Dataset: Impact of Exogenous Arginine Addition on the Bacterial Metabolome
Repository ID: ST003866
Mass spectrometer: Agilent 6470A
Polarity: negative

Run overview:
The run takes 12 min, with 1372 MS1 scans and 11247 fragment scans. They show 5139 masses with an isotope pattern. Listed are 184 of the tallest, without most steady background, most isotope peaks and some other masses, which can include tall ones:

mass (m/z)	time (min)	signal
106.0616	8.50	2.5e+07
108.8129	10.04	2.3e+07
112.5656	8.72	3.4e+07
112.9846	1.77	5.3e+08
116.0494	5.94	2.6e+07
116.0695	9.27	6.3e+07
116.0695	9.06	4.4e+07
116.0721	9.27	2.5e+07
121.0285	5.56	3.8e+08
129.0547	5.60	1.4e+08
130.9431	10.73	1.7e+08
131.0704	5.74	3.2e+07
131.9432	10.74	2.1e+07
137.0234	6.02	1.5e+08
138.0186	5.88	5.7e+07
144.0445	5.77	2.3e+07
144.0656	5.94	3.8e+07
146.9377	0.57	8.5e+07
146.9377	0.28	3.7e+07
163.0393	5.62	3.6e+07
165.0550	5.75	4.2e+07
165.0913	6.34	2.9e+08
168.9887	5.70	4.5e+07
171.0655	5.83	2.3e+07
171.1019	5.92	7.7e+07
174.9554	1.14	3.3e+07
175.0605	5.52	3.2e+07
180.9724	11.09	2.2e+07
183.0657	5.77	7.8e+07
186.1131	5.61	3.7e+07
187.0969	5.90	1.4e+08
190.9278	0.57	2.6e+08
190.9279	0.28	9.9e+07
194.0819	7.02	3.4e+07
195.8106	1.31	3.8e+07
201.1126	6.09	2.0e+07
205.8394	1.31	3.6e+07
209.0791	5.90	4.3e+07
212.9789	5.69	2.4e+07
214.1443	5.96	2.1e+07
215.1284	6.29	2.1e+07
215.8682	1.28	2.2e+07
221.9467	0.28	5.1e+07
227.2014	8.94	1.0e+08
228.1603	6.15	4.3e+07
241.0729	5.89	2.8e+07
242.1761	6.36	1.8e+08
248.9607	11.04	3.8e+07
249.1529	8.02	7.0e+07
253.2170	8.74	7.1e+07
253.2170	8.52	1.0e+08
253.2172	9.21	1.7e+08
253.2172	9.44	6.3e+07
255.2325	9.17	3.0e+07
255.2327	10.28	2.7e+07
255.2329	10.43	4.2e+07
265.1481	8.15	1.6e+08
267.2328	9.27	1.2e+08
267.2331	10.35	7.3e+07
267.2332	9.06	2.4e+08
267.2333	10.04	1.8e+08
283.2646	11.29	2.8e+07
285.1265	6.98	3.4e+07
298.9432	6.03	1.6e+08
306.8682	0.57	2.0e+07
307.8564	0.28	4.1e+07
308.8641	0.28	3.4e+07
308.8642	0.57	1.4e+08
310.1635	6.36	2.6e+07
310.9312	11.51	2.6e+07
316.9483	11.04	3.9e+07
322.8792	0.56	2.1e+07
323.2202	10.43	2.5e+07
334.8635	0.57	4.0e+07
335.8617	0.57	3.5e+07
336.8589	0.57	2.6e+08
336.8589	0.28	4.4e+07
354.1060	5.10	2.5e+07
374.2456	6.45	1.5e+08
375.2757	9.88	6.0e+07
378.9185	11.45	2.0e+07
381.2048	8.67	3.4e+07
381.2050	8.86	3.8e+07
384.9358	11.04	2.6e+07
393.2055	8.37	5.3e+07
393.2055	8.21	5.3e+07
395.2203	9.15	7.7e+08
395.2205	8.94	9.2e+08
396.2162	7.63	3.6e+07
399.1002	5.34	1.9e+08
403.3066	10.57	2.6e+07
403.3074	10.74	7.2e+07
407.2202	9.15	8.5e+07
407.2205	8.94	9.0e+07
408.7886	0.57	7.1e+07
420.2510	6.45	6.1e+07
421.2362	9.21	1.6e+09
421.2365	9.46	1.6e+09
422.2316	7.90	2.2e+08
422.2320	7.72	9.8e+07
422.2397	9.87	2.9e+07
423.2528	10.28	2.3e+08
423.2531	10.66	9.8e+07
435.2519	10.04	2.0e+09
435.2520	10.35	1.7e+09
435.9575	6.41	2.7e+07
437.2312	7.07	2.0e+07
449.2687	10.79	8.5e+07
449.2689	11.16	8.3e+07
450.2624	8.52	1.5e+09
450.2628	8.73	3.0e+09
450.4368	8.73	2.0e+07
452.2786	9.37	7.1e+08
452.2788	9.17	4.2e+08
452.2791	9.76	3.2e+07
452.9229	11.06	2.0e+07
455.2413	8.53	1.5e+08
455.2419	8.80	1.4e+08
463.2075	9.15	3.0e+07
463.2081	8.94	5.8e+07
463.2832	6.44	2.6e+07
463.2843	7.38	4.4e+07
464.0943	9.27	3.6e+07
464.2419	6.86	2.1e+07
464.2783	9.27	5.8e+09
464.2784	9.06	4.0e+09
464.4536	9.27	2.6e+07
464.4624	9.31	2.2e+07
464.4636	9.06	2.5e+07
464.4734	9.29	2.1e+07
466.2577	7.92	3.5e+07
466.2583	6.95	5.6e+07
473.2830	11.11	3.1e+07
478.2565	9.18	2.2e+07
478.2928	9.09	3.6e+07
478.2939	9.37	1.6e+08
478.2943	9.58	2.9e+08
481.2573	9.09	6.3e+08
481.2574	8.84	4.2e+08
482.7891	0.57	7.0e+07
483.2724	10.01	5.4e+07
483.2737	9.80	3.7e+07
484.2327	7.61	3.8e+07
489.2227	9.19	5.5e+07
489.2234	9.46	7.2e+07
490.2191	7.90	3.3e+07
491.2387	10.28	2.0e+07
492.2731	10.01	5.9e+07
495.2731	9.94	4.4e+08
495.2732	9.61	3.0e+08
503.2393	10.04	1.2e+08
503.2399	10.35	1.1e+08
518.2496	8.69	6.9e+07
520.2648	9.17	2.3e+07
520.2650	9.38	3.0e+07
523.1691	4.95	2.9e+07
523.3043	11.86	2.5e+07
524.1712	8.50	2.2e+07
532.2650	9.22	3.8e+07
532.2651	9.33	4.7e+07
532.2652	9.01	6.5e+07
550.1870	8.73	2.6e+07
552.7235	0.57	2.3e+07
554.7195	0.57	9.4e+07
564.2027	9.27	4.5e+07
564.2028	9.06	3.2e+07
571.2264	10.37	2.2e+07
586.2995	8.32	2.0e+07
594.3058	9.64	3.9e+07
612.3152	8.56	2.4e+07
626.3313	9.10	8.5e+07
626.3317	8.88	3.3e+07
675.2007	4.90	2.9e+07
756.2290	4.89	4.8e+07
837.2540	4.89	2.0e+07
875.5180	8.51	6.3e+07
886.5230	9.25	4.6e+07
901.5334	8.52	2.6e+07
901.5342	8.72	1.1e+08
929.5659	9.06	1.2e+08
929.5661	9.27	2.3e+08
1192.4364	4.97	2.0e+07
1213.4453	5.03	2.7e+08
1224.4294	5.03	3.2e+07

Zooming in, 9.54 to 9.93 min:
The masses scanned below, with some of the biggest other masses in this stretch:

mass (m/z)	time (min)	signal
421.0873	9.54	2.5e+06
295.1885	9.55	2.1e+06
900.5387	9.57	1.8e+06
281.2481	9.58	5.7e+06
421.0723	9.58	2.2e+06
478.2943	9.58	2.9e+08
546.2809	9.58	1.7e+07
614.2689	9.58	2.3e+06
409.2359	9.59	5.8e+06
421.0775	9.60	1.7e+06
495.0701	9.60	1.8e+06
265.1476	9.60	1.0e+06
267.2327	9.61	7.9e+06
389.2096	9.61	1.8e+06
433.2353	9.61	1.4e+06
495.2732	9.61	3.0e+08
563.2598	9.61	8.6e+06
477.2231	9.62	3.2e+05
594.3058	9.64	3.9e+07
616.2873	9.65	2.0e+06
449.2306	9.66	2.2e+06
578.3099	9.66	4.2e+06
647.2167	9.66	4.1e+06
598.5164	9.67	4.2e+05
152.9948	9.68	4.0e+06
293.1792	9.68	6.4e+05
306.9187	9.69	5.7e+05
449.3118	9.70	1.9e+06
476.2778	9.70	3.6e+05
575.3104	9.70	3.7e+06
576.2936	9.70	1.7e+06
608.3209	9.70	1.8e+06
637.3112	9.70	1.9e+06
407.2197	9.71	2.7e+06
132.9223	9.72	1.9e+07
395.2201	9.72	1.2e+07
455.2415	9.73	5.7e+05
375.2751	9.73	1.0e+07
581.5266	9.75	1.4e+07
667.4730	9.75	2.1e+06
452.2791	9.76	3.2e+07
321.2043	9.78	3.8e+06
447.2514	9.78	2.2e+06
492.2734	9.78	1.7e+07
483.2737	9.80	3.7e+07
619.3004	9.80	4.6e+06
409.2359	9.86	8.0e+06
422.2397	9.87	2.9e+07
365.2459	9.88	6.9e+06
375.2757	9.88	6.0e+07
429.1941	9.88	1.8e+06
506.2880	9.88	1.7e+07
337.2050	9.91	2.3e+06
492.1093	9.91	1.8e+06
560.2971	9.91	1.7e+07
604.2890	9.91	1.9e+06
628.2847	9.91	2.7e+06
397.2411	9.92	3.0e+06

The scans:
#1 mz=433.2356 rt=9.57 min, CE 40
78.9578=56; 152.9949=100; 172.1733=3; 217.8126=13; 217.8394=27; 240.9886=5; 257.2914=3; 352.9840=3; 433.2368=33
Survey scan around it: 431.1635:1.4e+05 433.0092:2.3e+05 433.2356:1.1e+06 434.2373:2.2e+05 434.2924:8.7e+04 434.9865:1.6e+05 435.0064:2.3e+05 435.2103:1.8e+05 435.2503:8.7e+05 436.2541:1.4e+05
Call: Probably LPA 18:2, C21H39O7P, as [M-H]-.
Annotated peaks:
- 78.9578 = O3P-
- 152.9949 = C3H6O5P-
- 433.2368 = C21H38O7P- precursor

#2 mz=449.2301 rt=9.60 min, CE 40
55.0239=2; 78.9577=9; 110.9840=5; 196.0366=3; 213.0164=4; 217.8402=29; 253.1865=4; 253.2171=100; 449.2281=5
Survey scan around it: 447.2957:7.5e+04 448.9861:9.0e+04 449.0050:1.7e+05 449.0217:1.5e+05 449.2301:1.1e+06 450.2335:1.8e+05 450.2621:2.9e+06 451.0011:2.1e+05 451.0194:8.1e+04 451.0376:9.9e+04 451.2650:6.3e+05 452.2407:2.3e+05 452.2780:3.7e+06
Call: Lipid PA 18:1 (C21H39O8P, [M-H]-); chains and positions are not fixed.
Annotated peaks:
- 78.9577 = O3P-
- 110.9840 = CH4O4P-
- 253.2171 = C16H29O2-
- 449.2281 = C21H38O8P- precursor

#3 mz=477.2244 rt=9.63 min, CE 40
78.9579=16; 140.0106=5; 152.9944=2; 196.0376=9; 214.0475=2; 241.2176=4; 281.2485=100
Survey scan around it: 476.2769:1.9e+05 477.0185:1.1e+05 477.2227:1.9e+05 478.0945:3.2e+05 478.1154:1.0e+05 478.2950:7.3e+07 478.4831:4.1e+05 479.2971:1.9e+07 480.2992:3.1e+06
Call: Ranked ion formulas (unconfirmed): C22H38O9P-, score 0.72. Top candidate: [M-H]- of C22H39O9P. Under C22H38O9P-: peaks explained: 281.2485 C18H33O2-, 78.9579 O3P-. The spectrum may be mixed.

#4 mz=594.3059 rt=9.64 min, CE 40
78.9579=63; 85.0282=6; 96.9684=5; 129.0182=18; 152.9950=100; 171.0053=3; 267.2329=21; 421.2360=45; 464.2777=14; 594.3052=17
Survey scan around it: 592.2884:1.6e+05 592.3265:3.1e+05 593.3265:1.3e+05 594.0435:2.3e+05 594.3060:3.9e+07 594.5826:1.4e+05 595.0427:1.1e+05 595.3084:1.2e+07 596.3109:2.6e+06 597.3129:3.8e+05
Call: Ion C27H49NO11P-, likely [M-H]- of C27H50NO11P; structure open.
Annotated peaks:
- 78.9579 = O3P-
- 85.0282 = C4H5O2-
- 96.9684 = H2O4P-
- 129.0182 = C5H5O4-
- 152.9950 = C3H6O5P-
- 464.2777 = C22H43NO7P-
- 594.3052 = C27H49NO11P- precursor

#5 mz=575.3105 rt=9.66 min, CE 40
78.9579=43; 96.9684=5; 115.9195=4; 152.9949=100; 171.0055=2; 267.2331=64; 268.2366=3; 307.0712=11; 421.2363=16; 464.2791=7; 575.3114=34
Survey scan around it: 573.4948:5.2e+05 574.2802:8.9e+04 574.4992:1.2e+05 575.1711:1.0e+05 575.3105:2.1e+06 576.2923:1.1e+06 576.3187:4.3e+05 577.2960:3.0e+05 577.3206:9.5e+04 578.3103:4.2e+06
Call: Ion formula probably C27H48N2O9P-.
Annotated peaks:
- 78.9579 = O3P-
- 96.9684 = H2O4P-
- 152.9949 = C3H6O5P-
- 421.2363 = C23H36NO4P-•
- 575.3114 = C27H48N2O9P- precursor

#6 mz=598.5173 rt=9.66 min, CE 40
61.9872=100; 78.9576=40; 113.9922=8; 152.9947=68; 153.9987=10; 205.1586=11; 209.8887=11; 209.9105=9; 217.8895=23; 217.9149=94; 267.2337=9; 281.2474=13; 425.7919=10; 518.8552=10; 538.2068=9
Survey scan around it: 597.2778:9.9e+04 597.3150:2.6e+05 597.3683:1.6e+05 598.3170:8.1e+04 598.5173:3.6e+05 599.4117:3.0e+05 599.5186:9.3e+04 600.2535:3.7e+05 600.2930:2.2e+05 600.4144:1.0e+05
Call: Likely inorganic or metal-containing ion.

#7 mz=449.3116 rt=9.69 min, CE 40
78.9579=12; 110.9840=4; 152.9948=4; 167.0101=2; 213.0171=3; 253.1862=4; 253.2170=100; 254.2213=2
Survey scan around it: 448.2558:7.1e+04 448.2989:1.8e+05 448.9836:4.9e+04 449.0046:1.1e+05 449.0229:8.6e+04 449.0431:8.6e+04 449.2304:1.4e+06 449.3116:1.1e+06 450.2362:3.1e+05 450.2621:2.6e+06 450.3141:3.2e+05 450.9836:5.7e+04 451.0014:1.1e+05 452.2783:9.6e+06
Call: Not annotated. The spectrum may be mixed.

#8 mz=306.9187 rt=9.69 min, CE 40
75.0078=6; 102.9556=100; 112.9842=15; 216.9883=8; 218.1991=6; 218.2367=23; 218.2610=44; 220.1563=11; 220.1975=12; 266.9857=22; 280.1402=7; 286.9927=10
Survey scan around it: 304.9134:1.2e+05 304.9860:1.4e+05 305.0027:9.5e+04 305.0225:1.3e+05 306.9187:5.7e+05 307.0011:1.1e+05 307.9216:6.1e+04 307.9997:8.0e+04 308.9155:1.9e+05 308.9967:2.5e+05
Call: Likely inorganic or metal-containing ion. A better scan would help confirm this.

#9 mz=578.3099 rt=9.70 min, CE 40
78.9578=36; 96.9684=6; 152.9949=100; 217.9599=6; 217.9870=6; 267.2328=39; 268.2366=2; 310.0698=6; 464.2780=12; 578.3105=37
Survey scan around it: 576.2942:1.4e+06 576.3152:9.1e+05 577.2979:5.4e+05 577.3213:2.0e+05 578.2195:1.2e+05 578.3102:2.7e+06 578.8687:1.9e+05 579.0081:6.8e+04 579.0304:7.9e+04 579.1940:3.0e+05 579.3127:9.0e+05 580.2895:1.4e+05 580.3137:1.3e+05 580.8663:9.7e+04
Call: Lipid PS 21:1 (C27H50NO10P, [M-H]-); chains and positions are not fixed.
Annotated peaks:
- 78.9578 = O3P-
- 96.9684 = H2O4P-
- 152.9949 = C3H6O5P-
- 267.2328 = C17H31O2-
- 464.2780 = C22H43NO7P-
- 578.3105 = C27H49NO10P- precursor

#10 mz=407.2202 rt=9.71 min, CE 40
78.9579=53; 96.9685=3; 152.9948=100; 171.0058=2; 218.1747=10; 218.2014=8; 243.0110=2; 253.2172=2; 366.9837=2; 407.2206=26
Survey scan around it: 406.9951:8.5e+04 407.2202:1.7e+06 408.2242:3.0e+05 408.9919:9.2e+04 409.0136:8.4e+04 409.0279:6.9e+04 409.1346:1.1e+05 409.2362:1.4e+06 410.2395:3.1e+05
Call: Lipid LPA 16:1 (C19H37O7P, [M-H]-); chains and positions are not fixed.
Annotated peaks:
- 78.9579 = O3P-
- 152.9948 = C3H6O5P-
- 407.2206 = C19H36O7P- precursor

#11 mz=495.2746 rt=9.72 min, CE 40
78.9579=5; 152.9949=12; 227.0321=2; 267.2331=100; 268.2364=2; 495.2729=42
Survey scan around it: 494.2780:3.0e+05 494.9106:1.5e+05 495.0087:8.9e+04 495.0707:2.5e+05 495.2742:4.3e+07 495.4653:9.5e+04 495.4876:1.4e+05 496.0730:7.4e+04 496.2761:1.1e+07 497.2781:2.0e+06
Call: Level 3: LPG 17:1 | C23H45O9P | [M-H]-.
Annotated peaks:
- 78.9579 = O3P-
- 152.9949 = C3H6O5P-
- 495.2729 = C23H44O9P- precursor

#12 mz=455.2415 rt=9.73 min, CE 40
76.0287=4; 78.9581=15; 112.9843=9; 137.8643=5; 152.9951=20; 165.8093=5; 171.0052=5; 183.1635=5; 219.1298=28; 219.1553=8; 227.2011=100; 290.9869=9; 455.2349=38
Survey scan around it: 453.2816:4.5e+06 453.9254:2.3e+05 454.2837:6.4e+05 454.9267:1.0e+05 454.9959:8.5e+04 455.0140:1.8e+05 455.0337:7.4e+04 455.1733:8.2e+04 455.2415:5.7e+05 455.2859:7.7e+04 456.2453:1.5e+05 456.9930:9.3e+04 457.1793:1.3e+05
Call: Ion formula C20H40O9P-; adduct and structure open. Class: Glycerophospholipids.
Annotated peaks:
- 78.9581 = O3P-
- 152.9951 = C3H6O5P-
- 171.0052 = C3H8O6P-
- 227.2011 = C14H27O2-
- 455.2349 = C20H40O9P- precursor

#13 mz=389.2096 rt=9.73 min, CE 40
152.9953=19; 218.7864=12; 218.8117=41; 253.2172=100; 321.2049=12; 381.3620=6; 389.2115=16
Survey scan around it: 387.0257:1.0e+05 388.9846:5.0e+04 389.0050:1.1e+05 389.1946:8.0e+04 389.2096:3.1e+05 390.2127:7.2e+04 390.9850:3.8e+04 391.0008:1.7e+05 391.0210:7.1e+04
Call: Tentatively CCCCCCC=CCCCCCCCC(=O)OCC1COP(=O)(O)O1 or a related isomer (C19H35O6P, [M-H]-).
Annotated peaks:
- 152.9953 = C3H6O5P-
- 253.2172 = C16H29O2-
- 389.2115 = C19H34O6P- precursor

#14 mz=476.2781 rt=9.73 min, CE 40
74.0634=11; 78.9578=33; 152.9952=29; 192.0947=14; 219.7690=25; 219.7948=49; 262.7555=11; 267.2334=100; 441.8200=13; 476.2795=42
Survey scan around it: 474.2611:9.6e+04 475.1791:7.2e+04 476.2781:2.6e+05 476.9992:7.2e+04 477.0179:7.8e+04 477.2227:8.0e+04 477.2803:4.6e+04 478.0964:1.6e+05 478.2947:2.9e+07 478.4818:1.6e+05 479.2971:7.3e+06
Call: Ion formula probably C23H43NO7P-. This ion alone may not settle the call.

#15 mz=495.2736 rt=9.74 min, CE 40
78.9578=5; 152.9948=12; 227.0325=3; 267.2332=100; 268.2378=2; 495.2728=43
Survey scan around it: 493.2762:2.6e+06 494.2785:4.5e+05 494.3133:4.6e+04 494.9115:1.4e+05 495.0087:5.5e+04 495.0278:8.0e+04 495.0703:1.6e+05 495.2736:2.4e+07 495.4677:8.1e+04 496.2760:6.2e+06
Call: LPG 17:1, C23H45O9P, [M-H]-; lysophosphatidylglycerol by its class-specific fragments.
Annotated peaks:
- 78.9578 = O3P-
- 152.9948 = C3H6O5P-
- 495.2728 = C23H44O9P- precursor

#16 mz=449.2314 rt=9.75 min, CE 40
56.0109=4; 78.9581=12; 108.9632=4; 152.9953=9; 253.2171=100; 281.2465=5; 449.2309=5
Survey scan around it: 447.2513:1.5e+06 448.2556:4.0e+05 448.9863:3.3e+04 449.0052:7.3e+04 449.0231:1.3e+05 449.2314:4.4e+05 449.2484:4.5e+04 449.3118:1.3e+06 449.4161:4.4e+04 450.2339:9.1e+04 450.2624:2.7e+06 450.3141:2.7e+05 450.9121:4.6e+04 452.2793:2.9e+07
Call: Ion formula C21H38O8P-; adduct and structure open. Class: Glycerophospholipids.
Annotated peaks:
- 78.9581 = O3P-
- 152.9953 = C3H6O5P-
- 253.2171 = C16H29O2-
- 281.2465 = C18H33O2-
- 449.2309 = C21H38O8P- precursor

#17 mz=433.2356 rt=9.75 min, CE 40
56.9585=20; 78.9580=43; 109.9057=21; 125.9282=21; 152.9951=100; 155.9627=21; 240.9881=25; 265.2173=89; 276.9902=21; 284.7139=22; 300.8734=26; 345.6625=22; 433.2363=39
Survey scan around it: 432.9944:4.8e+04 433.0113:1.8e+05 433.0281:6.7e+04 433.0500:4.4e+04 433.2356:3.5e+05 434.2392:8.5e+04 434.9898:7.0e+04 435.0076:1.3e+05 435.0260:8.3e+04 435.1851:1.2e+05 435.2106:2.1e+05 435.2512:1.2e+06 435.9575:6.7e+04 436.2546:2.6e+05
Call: Probably LPA 18:2, C21H39O7P, as [M-H]-.

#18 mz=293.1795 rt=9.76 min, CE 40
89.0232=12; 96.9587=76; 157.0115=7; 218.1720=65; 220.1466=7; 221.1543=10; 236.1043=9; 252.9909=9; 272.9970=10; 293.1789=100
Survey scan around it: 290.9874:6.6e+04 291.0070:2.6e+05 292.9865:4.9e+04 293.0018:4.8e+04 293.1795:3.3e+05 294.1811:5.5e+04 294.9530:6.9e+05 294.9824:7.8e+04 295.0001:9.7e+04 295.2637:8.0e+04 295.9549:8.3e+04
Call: Ion C14H29O4S-, likely [M-H]- of C14H30O4S; structure open. Class: Organic sulfuric acids and derivatives.
Structure candidates for C14H30O4S [M-H]-, most likely first:
- sodium-tetradecyl-sulfate, CCCCC(CC)CCC(CC(C)C)OS(=O)(=O)O: 46%
- Myristyl sulfate, CCCCCCCCCCCCCCOS(=O)(=O)O: 16%
- tetradecan-2-yl hydrogen sulfate, CCCCCCCCCCCCC(C)OS(=O)(=O)O: 3%
- 7-methyltridecyl hydrogen sulfate, CCCCCCC(C)CCCCCCOS(=O)(=O)O: 3%
- not listed: 32%
Annotated peaks:
- 89.0232 = C3H5O3-
- 96.9587 = HO4S-
- 221.1543 = C14H21O2-
- 293.1789 = C14H29O4S- precursor

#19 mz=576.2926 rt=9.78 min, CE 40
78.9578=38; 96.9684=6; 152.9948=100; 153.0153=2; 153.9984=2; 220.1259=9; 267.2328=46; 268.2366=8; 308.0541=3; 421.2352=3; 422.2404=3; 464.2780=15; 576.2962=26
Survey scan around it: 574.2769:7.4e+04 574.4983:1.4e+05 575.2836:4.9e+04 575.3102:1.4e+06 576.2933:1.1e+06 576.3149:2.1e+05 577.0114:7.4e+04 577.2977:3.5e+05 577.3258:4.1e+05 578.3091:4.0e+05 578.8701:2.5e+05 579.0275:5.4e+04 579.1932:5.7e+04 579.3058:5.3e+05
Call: Ion formula probably C27H47NO10P-. Class: Glycerophospholipids.
Annotated peaks:
- 78.9578 = O3P-
- 96.9684 = H2O4P-
- 152.9948 = C3H6O5P-
- 267.2328 = C17H31O2-
- 464.2780 = C22H43NO7P-
- 576.2962 = C27H47NO10P- precursor

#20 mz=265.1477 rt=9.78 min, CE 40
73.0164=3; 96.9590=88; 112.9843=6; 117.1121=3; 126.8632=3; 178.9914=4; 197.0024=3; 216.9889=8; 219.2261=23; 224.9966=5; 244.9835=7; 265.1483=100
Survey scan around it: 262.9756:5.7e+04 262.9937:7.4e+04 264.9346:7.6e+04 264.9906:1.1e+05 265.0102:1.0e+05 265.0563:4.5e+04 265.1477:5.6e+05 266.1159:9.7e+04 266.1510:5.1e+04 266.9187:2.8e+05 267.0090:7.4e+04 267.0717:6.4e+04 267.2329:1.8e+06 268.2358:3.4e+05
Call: Ranked ion formulas (unconfirmed): C12H25O4S-, score 0.09.

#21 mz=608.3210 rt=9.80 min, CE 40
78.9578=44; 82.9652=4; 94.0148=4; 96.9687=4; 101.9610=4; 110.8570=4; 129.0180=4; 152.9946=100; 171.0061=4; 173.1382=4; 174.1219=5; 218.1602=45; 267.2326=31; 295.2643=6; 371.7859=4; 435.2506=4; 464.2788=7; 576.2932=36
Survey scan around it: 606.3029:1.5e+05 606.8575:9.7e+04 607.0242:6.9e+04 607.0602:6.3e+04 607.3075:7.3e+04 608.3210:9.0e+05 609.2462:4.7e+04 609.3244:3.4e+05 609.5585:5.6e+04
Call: Ion formula probably C28H51NO11P-.
Annotated peaks:
- 78.9578 = O3P-
- 96.9687 = H2O4P-
- 129.0180 = C5H5O4-
- 152.9946 = C3H6O5P-
- 171.0061 = C3H8O6P-
- 267.2326 = C17H31O2-
- 435.2506 = C21H40O7P-
- 576.2932 = C27H47NO10P-

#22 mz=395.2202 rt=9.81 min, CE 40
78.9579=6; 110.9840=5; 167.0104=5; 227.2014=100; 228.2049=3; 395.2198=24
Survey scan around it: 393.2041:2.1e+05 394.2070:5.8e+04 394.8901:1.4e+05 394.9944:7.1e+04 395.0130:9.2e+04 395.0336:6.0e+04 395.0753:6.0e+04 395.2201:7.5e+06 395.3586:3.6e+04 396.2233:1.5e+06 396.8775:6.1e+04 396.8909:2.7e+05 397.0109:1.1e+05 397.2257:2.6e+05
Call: Ion C18H36O7P-, likely [M-H]- of C18H37O7P; structure open. Class: Glycerophospholipids.
Structure candidates for C18H37O7P [M-H]-, most likely first:
- CCCCCCCCCCCCCC(=O)OCC(O)COP(=O)(O)OC (in silico): 14%
- (2-methoxy-3-phosphonooxypropyl) tetradecanoate, CCCCCCCCCCCCCC(=O)OCC(COP(=O)(O)O)OC: 5%
- CCCCCCCCCCCCCC(=O)OC(CO)COP(=O)(O)OC (in silico): 4%
- not listed: 77%
Annotated peaks:
- 78.9579 = O3P-
- 110.9840 = CH4O4P-
- 167.0104 = C4H8O5P-
- 227.2014 = C14H27O2-
- 395.2198 = C18H36O7P- precursor

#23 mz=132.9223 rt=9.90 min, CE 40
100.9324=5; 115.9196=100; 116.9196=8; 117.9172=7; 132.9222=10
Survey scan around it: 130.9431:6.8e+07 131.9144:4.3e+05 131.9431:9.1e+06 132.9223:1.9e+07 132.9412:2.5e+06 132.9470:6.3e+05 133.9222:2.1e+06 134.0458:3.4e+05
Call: Likely inorganic or metal-containing ion.

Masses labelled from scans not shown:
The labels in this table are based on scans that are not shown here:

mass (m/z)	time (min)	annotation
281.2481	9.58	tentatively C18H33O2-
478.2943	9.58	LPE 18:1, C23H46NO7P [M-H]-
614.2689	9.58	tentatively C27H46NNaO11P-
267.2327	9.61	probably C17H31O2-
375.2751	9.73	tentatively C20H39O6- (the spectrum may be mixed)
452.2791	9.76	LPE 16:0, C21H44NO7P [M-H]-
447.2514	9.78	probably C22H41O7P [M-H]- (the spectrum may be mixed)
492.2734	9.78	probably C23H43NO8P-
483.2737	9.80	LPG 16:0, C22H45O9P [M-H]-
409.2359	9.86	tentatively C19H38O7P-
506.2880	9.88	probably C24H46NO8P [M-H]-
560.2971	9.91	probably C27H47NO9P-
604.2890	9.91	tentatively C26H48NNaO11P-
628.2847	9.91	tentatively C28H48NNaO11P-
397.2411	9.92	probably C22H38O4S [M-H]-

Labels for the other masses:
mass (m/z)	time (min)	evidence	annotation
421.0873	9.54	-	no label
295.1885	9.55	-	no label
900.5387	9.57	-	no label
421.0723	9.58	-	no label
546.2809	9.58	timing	probably [M-H+HCOONa]- of the molecule that gives 478.2943 (LPE 18:1)
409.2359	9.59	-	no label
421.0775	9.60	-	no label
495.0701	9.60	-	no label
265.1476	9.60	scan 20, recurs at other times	no label (perhaps background, or a peak's tail)
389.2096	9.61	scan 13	tentatively CCCCCCC=CCCCCCCCC(=O)OCC1COP(=O)(O)O1 or an isomer, C19H35O6P [M-H]-
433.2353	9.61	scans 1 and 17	likely LPA 18:2, C21H39O7P [M-H]-
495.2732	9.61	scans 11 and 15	LPG 17:1, C23H45O9P [M-H]-
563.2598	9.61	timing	probably [M-H+HCOONa]- of the molecule that gives 495.2732 (LPG 17:1)
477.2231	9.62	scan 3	no label
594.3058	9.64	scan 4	probably C27H50NO11P [M-H]-
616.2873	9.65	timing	probably [M+Na-2H]- of the molecule that gives 594.3058 (C27H50NO11P)
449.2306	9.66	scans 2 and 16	PA 18:1, C21H39O8P [M-H]-
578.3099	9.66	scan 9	PS 21:1, C27H50NO10P [M-H]-
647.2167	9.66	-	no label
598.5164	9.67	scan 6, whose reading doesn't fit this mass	no label
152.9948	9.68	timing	probably an in-source fragment of the molecule that gives 578.3099 (PS 21:1)
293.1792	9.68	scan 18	probably C14H30O4S [M-H]-
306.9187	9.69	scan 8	probably an inorganic or metal-containing ion
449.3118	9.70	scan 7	no label
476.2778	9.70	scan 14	tentatively C23H43NO7P-
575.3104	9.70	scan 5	tentatively C27H48N2O9P-
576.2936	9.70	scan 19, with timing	C27H47NO10P-, probably an in-source fragment of the molecule that gives 608.3209 (tentatively C28H51NO11P-)
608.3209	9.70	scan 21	tentatively C28H51NO11P-
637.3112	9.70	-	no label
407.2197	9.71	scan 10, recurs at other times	LPA 16:1, C19H37O7P [M-H]- (perhaps background, or a peak's tail)
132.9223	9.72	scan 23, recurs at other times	probably an inorganic or metal-containing ion (perhaps background, or a peak's tail)
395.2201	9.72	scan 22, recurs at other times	probably C18H37O7P [M-H]- (perhaps background, or a peak's tail)
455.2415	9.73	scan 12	C20H40O9P-
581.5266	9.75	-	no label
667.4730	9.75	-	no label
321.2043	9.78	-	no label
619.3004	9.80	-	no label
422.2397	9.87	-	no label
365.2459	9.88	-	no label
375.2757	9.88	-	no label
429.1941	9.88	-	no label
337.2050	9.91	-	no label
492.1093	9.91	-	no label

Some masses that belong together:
- At 9.58 min, 2 masses probably come from one molecule, LPE 18:1 (C23H46NO7P): 478.2943 [M-H]- and 546.2809 [M-H+HCOONa]-.
- At 9.61 min, 2 masses probably come from one molecule, LPG 17:1 (C23H45O9P): 495.2732 [M-H]- and 563.2598 [M-H+HCOONa]-.
- At 9.64 min, 2 masses probably come from one molecule, C27H50NO11P: 594.3058 [M-H]- and 616.2873 [M+Na-2H]-.
- At 9.66 min, 2 masses probably come from one molecule, PS 21:1 (C27H50NO10P): 578.3099 [M-H]- and 152.9948 fragment.